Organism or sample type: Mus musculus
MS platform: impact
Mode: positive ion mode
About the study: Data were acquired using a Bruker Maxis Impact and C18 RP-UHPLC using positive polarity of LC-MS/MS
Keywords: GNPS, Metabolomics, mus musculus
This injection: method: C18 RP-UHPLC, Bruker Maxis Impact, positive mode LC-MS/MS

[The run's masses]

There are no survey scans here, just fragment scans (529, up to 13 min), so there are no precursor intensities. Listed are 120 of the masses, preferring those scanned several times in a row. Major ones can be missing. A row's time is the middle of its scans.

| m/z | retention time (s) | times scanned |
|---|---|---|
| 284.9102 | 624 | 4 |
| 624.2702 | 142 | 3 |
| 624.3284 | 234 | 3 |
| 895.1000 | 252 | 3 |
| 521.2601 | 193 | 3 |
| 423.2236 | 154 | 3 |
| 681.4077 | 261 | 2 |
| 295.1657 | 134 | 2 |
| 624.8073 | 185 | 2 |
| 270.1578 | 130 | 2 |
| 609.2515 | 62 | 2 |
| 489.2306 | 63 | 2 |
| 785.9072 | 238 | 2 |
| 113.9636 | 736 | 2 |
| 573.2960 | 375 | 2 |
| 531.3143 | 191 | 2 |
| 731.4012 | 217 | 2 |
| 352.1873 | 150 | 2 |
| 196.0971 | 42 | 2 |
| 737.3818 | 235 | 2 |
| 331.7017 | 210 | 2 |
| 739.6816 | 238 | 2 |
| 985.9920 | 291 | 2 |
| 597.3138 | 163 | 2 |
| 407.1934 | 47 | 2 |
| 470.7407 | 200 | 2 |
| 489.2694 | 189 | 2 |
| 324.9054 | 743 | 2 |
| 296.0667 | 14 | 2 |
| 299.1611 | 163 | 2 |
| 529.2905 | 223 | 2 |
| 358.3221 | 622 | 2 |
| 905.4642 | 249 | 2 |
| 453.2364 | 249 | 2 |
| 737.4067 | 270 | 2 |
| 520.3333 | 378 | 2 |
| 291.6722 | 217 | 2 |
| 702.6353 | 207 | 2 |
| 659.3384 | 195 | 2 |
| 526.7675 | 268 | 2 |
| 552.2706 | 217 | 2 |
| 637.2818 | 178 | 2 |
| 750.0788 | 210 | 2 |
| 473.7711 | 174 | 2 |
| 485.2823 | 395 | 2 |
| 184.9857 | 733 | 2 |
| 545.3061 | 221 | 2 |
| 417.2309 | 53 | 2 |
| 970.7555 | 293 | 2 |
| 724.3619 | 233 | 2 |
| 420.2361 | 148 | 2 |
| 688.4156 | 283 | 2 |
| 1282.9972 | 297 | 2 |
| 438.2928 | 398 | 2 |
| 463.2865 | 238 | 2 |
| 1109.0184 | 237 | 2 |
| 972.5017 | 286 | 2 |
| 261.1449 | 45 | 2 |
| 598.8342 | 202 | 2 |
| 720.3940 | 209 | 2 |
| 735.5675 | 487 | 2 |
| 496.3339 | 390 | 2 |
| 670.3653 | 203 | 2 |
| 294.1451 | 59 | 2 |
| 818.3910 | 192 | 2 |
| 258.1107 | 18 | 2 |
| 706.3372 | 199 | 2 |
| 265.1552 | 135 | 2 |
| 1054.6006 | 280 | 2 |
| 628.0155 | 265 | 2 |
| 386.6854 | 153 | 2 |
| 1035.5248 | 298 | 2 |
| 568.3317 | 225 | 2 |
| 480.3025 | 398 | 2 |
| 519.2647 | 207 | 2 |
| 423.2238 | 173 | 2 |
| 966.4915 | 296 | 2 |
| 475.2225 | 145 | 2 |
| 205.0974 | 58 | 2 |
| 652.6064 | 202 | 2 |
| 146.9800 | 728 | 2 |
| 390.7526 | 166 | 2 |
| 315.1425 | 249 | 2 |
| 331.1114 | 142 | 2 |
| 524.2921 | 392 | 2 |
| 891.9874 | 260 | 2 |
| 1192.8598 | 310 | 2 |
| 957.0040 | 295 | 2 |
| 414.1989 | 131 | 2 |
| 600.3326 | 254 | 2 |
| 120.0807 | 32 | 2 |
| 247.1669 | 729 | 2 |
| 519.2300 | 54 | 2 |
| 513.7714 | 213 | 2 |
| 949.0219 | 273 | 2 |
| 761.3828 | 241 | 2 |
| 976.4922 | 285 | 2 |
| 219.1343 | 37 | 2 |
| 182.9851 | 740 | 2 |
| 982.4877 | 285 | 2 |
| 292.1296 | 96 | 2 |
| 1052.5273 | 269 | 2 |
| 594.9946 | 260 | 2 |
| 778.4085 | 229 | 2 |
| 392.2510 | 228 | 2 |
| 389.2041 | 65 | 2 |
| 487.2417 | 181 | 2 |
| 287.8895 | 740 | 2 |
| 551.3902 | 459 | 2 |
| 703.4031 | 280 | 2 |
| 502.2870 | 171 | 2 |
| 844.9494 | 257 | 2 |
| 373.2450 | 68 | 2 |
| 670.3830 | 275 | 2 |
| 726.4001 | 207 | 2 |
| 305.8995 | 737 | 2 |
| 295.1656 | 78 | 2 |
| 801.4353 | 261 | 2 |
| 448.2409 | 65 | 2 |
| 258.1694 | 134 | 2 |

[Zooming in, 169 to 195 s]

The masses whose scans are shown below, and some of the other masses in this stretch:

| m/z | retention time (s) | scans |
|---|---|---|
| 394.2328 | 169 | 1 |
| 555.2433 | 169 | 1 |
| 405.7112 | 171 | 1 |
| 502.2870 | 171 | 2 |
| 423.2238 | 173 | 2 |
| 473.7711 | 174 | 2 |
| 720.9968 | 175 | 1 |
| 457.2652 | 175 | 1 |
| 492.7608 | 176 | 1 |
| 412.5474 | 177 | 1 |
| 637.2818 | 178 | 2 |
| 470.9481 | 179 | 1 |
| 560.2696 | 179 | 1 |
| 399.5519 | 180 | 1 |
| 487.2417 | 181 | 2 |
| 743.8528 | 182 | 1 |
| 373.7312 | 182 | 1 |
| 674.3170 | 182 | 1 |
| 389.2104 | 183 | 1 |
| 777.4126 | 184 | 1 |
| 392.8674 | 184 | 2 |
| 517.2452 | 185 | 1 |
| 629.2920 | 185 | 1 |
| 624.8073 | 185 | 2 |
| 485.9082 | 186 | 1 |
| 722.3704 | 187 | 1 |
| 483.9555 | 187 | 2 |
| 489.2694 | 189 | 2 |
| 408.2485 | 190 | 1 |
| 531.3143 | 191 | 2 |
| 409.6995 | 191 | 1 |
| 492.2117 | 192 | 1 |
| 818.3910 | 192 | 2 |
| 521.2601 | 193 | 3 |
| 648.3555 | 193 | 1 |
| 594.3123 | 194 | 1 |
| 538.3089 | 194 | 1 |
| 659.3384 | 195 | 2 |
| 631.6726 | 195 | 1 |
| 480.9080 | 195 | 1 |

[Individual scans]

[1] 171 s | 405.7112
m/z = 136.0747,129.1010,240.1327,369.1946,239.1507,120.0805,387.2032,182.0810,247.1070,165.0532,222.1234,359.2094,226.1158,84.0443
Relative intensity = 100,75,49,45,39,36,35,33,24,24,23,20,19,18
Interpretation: By mass alone: 120.0805 C8H10N+, 84.0443 C4H6NO+.

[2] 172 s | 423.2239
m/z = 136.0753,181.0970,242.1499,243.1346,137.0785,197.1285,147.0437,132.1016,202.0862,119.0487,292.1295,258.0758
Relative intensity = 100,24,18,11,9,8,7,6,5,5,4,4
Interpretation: Tentatively Tyr-Gln-Leu, CC(C)CC(NC(=O)C(CCC(N)=O)NC(=O)C(N)Cc1ccc(O)cc1)C(=O)O or a related isomer (C20H30N4O6, [M+H]+). Class: Carboxylic acids and derivatives.
Ranked candidates for C20H30N4O6 [M+H]+:
- Tyr-Gln-Leu, CC(C)CC(NC(=O)C(CCC(N)=O)NC(=O)C(N)Cc1ccc(O)cc1)C(=O)O (34%)
- Tyr-Gln-Ile, CCC(C)C(NC(=O)C(CCC(N)=O)NC(=O)C(N)Cc1ccc(O)cc1)C(=O)O (11%)
- not listed (55%)
Assigned peaks:
- 292.1295 = C14H18N3O4+
- 243.1346 = C11H19N2O4+
- 242.1499 = C11H20N3O3+
- 202.0862 = C12H12NO2+
- 197.1285 = C10H17N2O2+
- 181.0970 = C9H13N2O2+
- 147.0437 = C9H7O2+
- 136.0753 = C8H10NO+
- 132.1016 = C6H14NO2+
- 119.0487 = C8H7O+

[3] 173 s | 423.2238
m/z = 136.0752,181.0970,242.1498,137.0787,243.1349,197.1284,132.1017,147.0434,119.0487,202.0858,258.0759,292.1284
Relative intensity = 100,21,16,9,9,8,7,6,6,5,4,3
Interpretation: Tentatively Tyr-Gln-Leu, CC(C)CC(NC(=O)C(CCC(N)=O)NC(=O)C(N)Cc1ccc(O)cc1)C(=O)O or a related isomer (C20H30N4O6, [M+H]+).
Ranked candidates for C20H30N4O6 [M+H]+:
- Tyr-Gln-Leu, CC(C)CC(NC(=O)C(CCC(N)=O)NC(=O)C(N)Cc1ccc(O)cc1)C(=O)O (34%)
- Tyr-Gln-Ile, CCC(C)C(NC(=O)C(CCC(N)=O)NC(=O)C(N)Cc1ccc(O)cc1)C(=O)O (11%)
- not listed (55%)
Assigned peaks:
- 243.1349 = C11H19N2O4+
- 242.1498 = C11H20N3O3+
- 202.0858 = C12H12NO2+
- 197.1284 = C10H17N2O2+
- 181.0970 = C9H13N2O2+
- 147.0434 = C9H7O2+
- 136.0752 = C8H10NO+
- 132.1017 = C6H14NO2+
- 119.0487 = C8H7O+

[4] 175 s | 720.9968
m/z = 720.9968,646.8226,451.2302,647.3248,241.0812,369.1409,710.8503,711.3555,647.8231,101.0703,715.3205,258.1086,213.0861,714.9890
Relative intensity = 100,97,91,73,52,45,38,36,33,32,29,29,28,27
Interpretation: By mass alone: 101.0703 C4H9N2O+.

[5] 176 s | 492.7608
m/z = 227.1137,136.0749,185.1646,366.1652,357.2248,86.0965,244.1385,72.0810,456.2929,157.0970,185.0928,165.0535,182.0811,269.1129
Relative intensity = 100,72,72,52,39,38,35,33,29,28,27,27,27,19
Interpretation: By mass alone: 86.0965 C5H12N+, 72.0810 C4H10N+.

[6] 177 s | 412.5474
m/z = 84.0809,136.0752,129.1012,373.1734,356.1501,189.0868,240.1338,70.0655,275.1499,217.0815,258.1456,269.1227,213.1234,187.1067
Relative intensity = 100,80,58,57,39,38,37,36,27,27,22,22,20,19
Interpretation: By mass alone: 84.0809 C5H10N+, 70.0655 C4H8N+.

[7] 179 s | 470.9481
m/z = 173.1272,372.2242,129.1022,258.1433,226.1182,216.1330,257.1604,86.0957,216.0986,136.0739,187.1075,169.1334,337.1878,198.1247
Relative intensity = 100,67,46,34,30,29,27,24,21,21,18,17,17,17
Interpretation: By mass alone: 86.0957 C5H12N+.

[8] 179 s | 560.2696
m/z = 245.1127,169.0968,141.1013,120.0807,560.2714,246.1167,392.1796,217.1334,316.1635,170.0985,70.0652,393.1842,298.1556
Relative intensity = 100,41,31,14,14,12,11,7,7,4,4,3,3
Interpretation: [M+H]+ of C27H37N5O8; probably CC(N)C(=O)N1CCCC1C(=O)NC(Cc1ccccc1)C(=O)N1CCCC1C(=O)NC(CCC(=O)O)C(=O)O or a near isomer.
Assigned peaks:
- 560.2714 = precursor
- 392.1796 = C19H26N3O6+
- 316.1635 = C17H22N3O3+
- 245.1127 = C10H17N2O5+
- 217.1334 = C13H17N2O+
- 169.0968 = C8H13N2O2+
- 141.1013 = C7H13N2O+
- 120.0807 = C8H10N+

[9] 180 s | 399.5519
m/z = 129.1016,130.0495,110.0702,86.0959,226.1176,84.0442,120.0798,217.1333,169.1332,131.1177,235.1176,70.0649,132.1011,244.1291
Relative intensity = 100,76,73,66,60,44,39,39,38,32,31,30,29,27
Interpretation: By mass alone: 130.0495 C5H8NO3+, 120.0798 C8H10N+, 86.0959 C5H12N+, 84.0442 C4H6NO+, 70.0649 C4H8N+.

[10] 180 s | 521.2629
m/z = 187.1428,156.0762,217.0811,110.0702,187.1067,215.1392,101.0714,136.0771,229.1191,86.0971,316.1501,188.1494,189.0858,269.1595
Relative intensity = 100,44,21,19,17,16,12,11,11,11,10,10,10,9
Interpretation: By mass alone: 156.0762 C6H10N3O2+, 101.0714 C4H9N2O+, 86.0971 C5H12N+.

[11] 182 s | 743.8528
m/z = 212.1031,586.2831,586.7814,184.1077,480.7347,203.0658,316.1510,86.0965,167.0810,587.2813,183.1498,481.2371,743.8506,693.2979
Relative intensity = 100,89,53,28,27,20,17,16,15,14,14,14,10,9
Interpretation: By mass alone: 86.0965 C5H12N+.

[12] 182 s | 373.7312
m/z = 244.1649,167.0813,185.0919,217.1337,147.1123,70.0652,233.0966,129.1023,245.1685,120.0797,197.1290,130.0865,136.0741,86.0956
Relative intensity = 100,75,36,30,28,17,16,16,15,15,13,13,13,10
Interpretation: By mass alone: 147.1123 C6H15N2O2+, 130.0865 C6H12NO2+, 129.1023 C6H13N2O+, 120.0797 C8H10N+, 86.0956 C5H12N+, 70.0652 C4H8N+.

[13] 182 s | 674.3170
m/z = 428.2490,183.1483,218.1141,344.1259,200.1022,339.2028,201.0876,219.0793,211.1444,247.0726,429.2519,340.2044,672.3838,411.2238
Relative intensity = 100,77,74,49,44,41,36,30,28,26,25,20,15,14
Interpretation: No confident match or formula.

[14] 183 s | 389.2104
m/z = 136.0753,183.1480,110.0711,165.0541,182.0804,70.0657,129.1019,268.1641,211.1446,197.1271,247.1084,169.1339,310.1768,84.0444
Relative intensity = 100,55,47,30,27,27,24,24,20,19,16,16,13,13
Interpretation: By mass alone: 169.1339 C9H17N2O+, 84.0444 C4H6NO+, 70.0657 C4H8N+.

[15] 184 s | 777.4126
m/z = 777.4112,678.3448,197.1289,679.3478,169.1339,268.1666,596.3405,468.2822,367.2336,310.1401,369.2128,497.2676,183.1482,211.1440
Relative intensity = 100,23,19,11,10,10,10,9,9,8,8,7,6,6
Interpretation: By mass alone: 169.1339 C9H17N2O+.

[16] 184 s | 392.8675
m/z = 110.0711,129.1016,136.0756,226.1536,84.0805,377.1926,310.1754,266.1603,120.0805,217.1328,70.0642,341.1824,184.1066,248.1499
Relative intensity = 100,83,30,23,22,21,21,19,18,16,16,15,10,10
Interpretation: By mass alone: 120.0805 C8H10N+, 84.0805 C5H10N+, 70.0642 C4H8N+.

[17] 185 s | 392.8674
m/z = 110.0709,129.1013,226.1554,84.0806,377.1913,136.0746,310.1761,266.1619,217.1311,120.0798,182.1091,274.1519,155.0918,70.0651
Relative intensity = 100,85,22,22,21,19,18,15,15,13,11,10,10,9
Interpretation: By mass alone: 155.0918 C6H11N4O+, 120.0798 C8H10N+, 84.0806 C5H10N+, 70.0651 C4H8N+.

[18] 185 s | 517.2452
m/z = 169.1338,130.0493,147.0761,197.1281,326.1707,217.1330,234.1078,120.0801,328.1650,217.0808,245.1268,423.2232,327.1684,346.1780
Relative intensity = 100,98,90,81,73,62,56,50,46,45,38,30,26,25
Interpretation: By mass alone: 169.1338 C9H17N2O+, 147.0761 C5H11N2O3+, 130.0493 C5H8NO3+, 120.0801 C8H10N+.

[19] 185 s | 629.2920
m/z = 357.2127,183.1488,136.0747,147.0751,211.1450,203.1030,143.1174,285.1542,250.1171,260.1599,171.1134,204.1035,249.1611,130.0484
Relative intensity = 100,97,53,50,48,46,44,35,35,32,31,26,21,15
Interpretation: Ion C30H41N6O9+, likely [M+H]+ of C30H40N6O9; structure open. Class: Polypeptides. A better scan would help confirm this.
Ranked candidates for C30H40N6O9 [M+H]+:
- CC(C)CC(NC(=O)CN)C(=O)NC(CC(N)=O)C(=O)NC(Cc1ccc(O)cc1)C(=O)NC(Cc1ccc(O)cc1)C(=O)O (in silico) (10%)
- not listed (90%)
Assigned peaks:
- 260.1599 = C11H22N3O4+
- 250.1171 = C12H16N3O3+
- 211.1450 = C11H19N2O2+
- 183.1488 = C10H19N2O+
- 171.1134 = C8H15N2O2+
- 143.1174 = C7H15N2O+
- 136.0747 = C8H10NO+

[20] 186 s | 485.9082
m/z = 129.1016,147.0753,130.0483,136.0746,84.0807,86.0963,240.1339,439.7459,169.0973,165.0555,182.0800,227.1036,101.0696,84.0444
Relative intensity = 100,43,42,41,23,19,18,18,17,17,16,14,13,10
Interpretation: By mass alone: 147.0753 C5H11N2O3+, 86.0963 C5H12N+, 84.0807 C5H10N+, 84.0444 C4H6NO+.

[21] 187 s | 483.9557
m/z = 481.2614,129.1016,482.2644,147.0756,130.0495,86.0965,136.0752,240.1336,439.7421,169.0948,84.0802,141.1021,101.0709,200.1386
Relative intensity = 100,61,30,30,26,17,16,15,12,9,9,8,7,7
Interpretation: By mass alone: 147.0756 C5H11N2O3+, 130.0495 C5H8NO3+, 101.0709 C4H9N2O+, 86.0965 C5H12N+, 84.0802 C5H10N+.

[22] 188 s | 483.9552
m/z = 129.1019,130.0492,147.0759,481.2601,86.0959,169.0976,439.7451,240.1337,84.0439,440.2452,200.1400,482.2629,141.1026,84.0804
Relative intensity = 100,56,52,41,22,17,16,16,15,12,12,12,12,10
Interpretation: By mass alone: 147.0759 C5H11N2O3+, 141.1026 C7H13N2O+, 130.0492 C5H8NO3+, 86.0959 C5H12N+, 84.0804 C5H10N+, 84.0439 C4H6NO+.

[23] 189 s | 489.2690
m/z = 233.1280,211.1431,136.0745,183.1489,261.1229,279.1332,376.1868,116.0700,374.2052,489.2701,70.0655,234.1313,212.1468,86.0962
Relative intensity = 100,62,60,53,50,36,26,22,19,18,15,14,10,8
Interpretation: Tentatively CC(C)CC(N)C(=O)N1CCCC1C(=O)NC(Cc1ccc(O)cc1)C(=O)N1CCCC1C(=O)O or a related isomer (C25H36N4O6, [M+H]+). Class: Polypeptides.
Ranked candidates for C25H36N4O6 [M+H]+:
- CC(C)CC(N)C(=O)N1CCCC1C(=O)NC(Cc1ccc(O)cc1)C(=O)N1CCCC1C(=O)O (34%)
- CCC(C)C(N)C(=O)N1CCCC1C(=O)NC(Cc1ccc(O)cc1)C(=O)N1CCCC1C(=O)O (in silico) (6%)
- not listed (60%)
Assigned peaks:
- 489.2701 = precursor
- 376.1868 = C19H26N3O5+
- 374.2052 = C20H28N3O4+
- 279.1332 = C14H19N2O4+
- 261.1229 = C14H17N2O3+
- 233.1280 = C13H17N2O2+
- 211.1431 = C11H19N2O2+
- 183.1489 = C10H19N2O+
- 136.0745 = C8H10NO+
- 116.0700 = C5H10NO2+
- 86.0962 = C5H12N+
- 70.0655 = C4H8N+

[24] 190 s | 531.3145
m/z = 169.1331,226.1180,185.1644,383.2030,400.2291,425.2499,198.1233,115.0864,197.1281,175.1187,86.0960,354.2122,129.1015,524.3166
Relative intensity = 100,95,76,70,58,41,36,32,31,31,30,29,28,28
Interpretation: By mass alone: 115.0864 C5H11N2O+, 86.0960 C5H12N+.

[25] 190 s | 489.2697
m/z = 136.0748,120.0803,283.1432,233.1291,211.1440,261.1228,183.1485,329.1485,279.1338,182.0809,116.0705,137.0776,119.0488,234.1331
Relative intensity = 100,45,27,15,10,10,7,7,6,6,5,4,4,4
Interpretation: Tentatively CC(C)CC(N)C(=O)N1CCCC1C(=O)NC(Cc1ccc(O)cc1)C(=O)N1CCCC1C(=O)O or a related isomer (C25H36N4O6, [M+H]+). Class: Polypeptides. A better scan would help confirm this.
Ranked candidates for C25H36N4O6 [M+H]+:
- CC(C)CC(N)C(=O)N1CCCC1C(=O)NC(Cc1ccc(O)cc1)C(=O)N1CCCC1C(=O)O (30%)
- CCC(C)C(N)C(=O)N1CCCC1C(=O)NC(Cc1ccc(O)cc1)C(=O)N1CCCC1C(=O)O (in silico) (5%)
- not listed (65%)
Assigned peaks:
- 329.1485 = C18H21N2O4+
- 283.1432 = C17H19N2O2+
- 279.1338 = C14H19N2O4+
- 261.1228 = C14H17N2O3+
- 233.1291 = C13H17N2O2+
- 211.1440 = C11H19N2O2+
- 183.1485 = C10H19N2O+
- 182.0809 = C9H12NO3+
- 136.0748 = C8H10NO+
- 120.0803 = C8H10N+
- 119.0488 = C8H7O+
- 116.0705 = C5H10NO2+

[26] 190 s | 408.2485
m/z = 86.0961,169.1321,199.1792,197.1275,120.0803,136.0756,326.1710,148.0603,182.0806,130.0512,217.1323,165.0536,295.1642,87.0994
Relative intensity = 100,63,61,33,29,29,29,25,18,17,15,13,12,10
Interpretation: Ion C21H34N3O5+, likely [M+H]+ of C21H33N3O5; structure open. A better scan would help confirm this.
Ranked candidates for C21H33N3O5 [M+H]+:
- Ile-Ile-Tyr, CCC(C)C(N)C(=O)NC(C(=O)NC(Cc1ccc(O)cc1)C(=O)O)C(C)CC (9%)
- Ile-Leu-Tyr, CCC(C)C(N)C(=O)NC(CC(C)C)C(=O)NC(Cc1ccc(O)cc1)C(=O)O (5%)
- Leu-Leu-Tyr, CC(C)CC(N)C(=O)NC(CC(C)C)C(=O)NC(Cc1ccc(O)cc1)C(=O)O (4%)
- Leu-Ile-Tyr, CCC(C)C(NC(=O)C(N)CC(C)C)C(=O)NC(Cc1ccc(O)cc1)C(=O)O (4%)
- not listed (78%)
Assigned peaks:
- 326.1710 = C15H24N3O5+
- 295.1642 = C15H23N2O4+
- 217.1323 = C13H17N2O+
- 199.1792 = C11H23N2O+
- 197.1275 = C10H17N2O2+
- 182.0806 = C9H12NO3+
- 165.0536 = C9H9O3+
- 148.0603 = C5H10NO4+
- 136.0756 = C8H10NO+
- 120.0803 = C8H10N+
- 86.0961 = C5H12N+

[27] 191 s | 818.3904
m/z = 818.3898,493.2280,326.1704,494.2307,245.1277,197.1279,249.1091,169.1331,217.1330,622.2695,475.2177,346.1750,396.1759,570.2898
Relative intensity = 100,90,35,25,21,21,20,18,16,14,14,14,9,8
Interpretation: Ion C38H56N7O13+, likely [M+H]+ of C38H55N7O13; structure open.
Ranked candidates for C38H55N7O13 [M+H]+:
- CC(C)C(NC(=O)C1CCCN1)C(=O)NC(CCC(=O)O)C(=O)N1CCCC1C(=O)NC(Cc1ccccc1)C(=O)NC(C(=O)NC(CCC(=O)O)C(=O)O)C(C)O (in silico) (19%)
- not listed (81%)
Assigned peaks:
- 818.3898 = precursor
- 245.1277 = C14H17N2O2+
- 217.1330 = C13H17N2O+
- 197.1279 = C10H17N2O2+
- 169.1331 = C9H17N2O+

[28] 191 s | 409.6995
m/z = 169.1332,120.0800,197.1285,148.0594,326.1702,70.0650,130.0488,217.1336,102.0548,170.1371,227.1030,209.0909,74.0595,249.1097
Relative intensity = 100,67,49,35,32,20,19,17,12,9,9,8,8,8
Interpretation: By mass alone: 130.0488 C5H8NO3+, 120.0800 C8H10N+, 102.0548 C4H8NO2+, 74.0595 C3H8NO+, 70.0650 C4H8N+.

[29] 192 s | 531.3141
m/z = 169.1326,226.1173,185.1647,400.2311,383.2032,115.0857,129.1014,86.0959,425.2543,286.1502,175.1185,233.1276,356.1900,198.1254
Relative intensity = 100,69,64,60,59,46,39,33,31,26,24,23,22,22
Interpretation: By mass alone: 115.0857 C5H11N2O+, 86.0959 C5H12N+.

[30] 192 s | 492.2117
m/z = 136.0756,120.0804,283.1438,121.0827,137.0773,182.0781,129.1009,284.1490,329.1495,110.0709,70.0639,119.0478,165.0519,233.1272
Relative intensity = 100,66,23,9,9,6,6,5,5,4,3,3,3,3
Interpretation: Ion C27H30N3O6+, likely [M+H]+ of C27H29N3O6; structure open. Class: Polypeptides.
Ranked candidates for C27H29N3O6 [M+H]+:
- Tyr-Phe-Tyr, NC(Cc1ccc(O)cc1)C(=O)NC(Cc1ccccc1)C(=O)NC(Cc1ccc(O)cc1)C(=O)O (26%)
- Phe-Tyr-Tyr, NC(Cc1ccccc1)C(=O)NC(Cc1ccc(O)cc1)C(=O)NC(Cc1ccc(O)cc1)C(=O)O (19%)
- not listed (55%)
Assigned peaks:
- 329.1495 = C18H21N2O4+
- 283.1438 = C17H19N2O2+
- 136.0756 = C8H10NO+
- 120.0804 = C8H10N+
- 110.0709 = C5H8N3+

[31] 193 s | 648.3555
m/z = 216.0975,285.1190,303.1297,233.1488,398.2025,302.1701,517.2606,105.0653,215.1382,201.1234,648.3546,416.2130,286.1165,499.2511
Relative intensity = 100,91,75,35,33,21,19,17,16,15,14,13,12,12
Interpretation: Ion C27H50N7O11+, likely [M+H]+ of C27H49N7O11; structure open.
Assigned peaks:
- 648.3546 = precursor
- 233.1488 = C10H21N2O4+
- 215.1382 = C10H19N2O3+
- 201.1234 = C9H17N2O3+
- 105.0653 = C3H9N2O2+

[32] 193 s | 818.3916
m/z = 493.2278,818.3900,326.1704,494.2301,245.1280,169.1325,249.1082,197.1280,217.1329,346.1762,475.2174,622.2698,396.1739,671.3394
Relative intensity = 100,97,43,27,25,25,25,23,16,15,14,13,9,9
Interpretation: Ion C38H56N7O13+, likely [M+H]+ of C38H55N7O13; structure open.
Ranked candidates for C38H55N7O13 [M+H]+:
- CC(C)C(NC(=O)C1CCCN1)C(=O)NC(CCC(=O)O)C(=O)N1CCCC1C(=O)NC(Cc1ccccc1)C(=O)NC(C(=O)NC(CCC(=O)O)C(=O)O)C(C)O (in silico) (19%)
- not listed (81%)
Assigned peaks:
- 818.3900 = precursor
- 245.1280 = C14H17N2O2+
- 217.1329 = C13H17N2O+
- 197.1280 = C10H17N2O2+
- 169.1325 = C9H17N2O+

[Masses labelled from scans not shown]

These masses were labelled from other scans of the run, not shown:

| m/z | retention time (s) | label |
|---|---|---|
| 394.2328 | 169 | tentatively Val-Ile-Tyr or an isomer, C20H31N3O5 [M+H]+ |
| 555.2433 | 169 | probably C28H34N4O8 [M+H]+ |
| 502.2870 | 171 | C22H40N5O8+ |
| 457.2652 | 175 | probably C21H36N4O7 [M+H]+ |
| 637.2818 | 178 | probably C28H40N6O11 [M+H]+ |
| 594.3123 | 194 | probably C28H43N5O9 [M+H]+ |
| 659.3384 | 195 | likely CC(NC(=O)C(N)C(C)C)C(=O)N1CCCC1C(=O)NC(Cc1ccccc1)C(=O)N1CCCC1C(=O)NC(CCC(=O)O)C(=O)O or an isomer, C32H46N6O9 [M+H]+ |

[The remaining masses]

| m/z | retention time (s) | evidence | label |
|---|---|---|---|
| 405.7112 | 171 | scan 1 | unknown |
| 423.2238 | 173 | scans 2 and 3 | tentatively Tyr-Gln-Leu or an isomer, C20H30N4O6 [M+H]+ |
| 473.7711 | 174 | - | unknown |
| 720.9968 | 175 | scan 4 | unknown |
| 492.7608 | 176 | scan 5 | unknown |
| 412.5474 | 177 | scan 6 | unknown |
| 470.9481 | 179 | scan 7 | unknown |
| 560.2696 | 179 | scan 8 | likely CC(N)C(=O)N1CCCC1C(=O)NC(Cc1ccccc1)C(=O)N1CCCC1C(=O)NC(CCC(=O)O)C(=O)O or an isomer, C27H37N5O8 [M+H]+ |
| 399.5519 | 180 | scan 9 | unknown |
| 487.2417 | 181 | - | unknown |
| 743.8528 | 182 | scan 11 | unknown |
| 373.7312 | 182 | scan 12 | unknown |
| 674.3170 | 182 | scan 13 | unknown |
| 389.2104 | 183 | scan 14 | unknown |
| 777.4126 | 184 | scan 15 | unknown |
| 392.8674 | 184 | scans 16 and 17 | unknown |
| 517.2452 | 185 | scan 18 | unknown |
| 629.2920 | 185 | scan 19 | probably C30H40N6O9 [M+H]+ |
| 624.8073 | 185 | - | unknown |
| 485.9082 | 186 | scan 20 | unknown |
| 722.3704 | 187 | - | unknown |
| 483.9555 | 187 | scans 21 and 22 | unknown |
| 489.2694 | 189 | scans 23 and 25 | tentatively CC(C)CC(N)C(=O)N1CCCC1C(=O)NC(Cc1ccc(O)cc1)C(=O)N1CCCC1C(=O)O or an isomer, C25H36N4O6 [M+H]+ |
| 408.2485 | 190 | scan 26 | probably C21H33N3O5 [M+H]+ |
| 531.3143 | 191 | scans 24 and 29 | unknown |
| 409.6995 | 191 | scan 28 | unknown |
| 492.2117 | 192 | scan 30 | probably C27H29N3O6 [M+H]+ |
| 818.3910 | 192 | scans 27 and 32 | probably C38H55N7O13 [M+H]+ |
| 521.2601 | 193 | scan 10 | unknown |
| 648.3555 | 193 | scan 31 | probably C27H49N7O11 [M+H]+ |
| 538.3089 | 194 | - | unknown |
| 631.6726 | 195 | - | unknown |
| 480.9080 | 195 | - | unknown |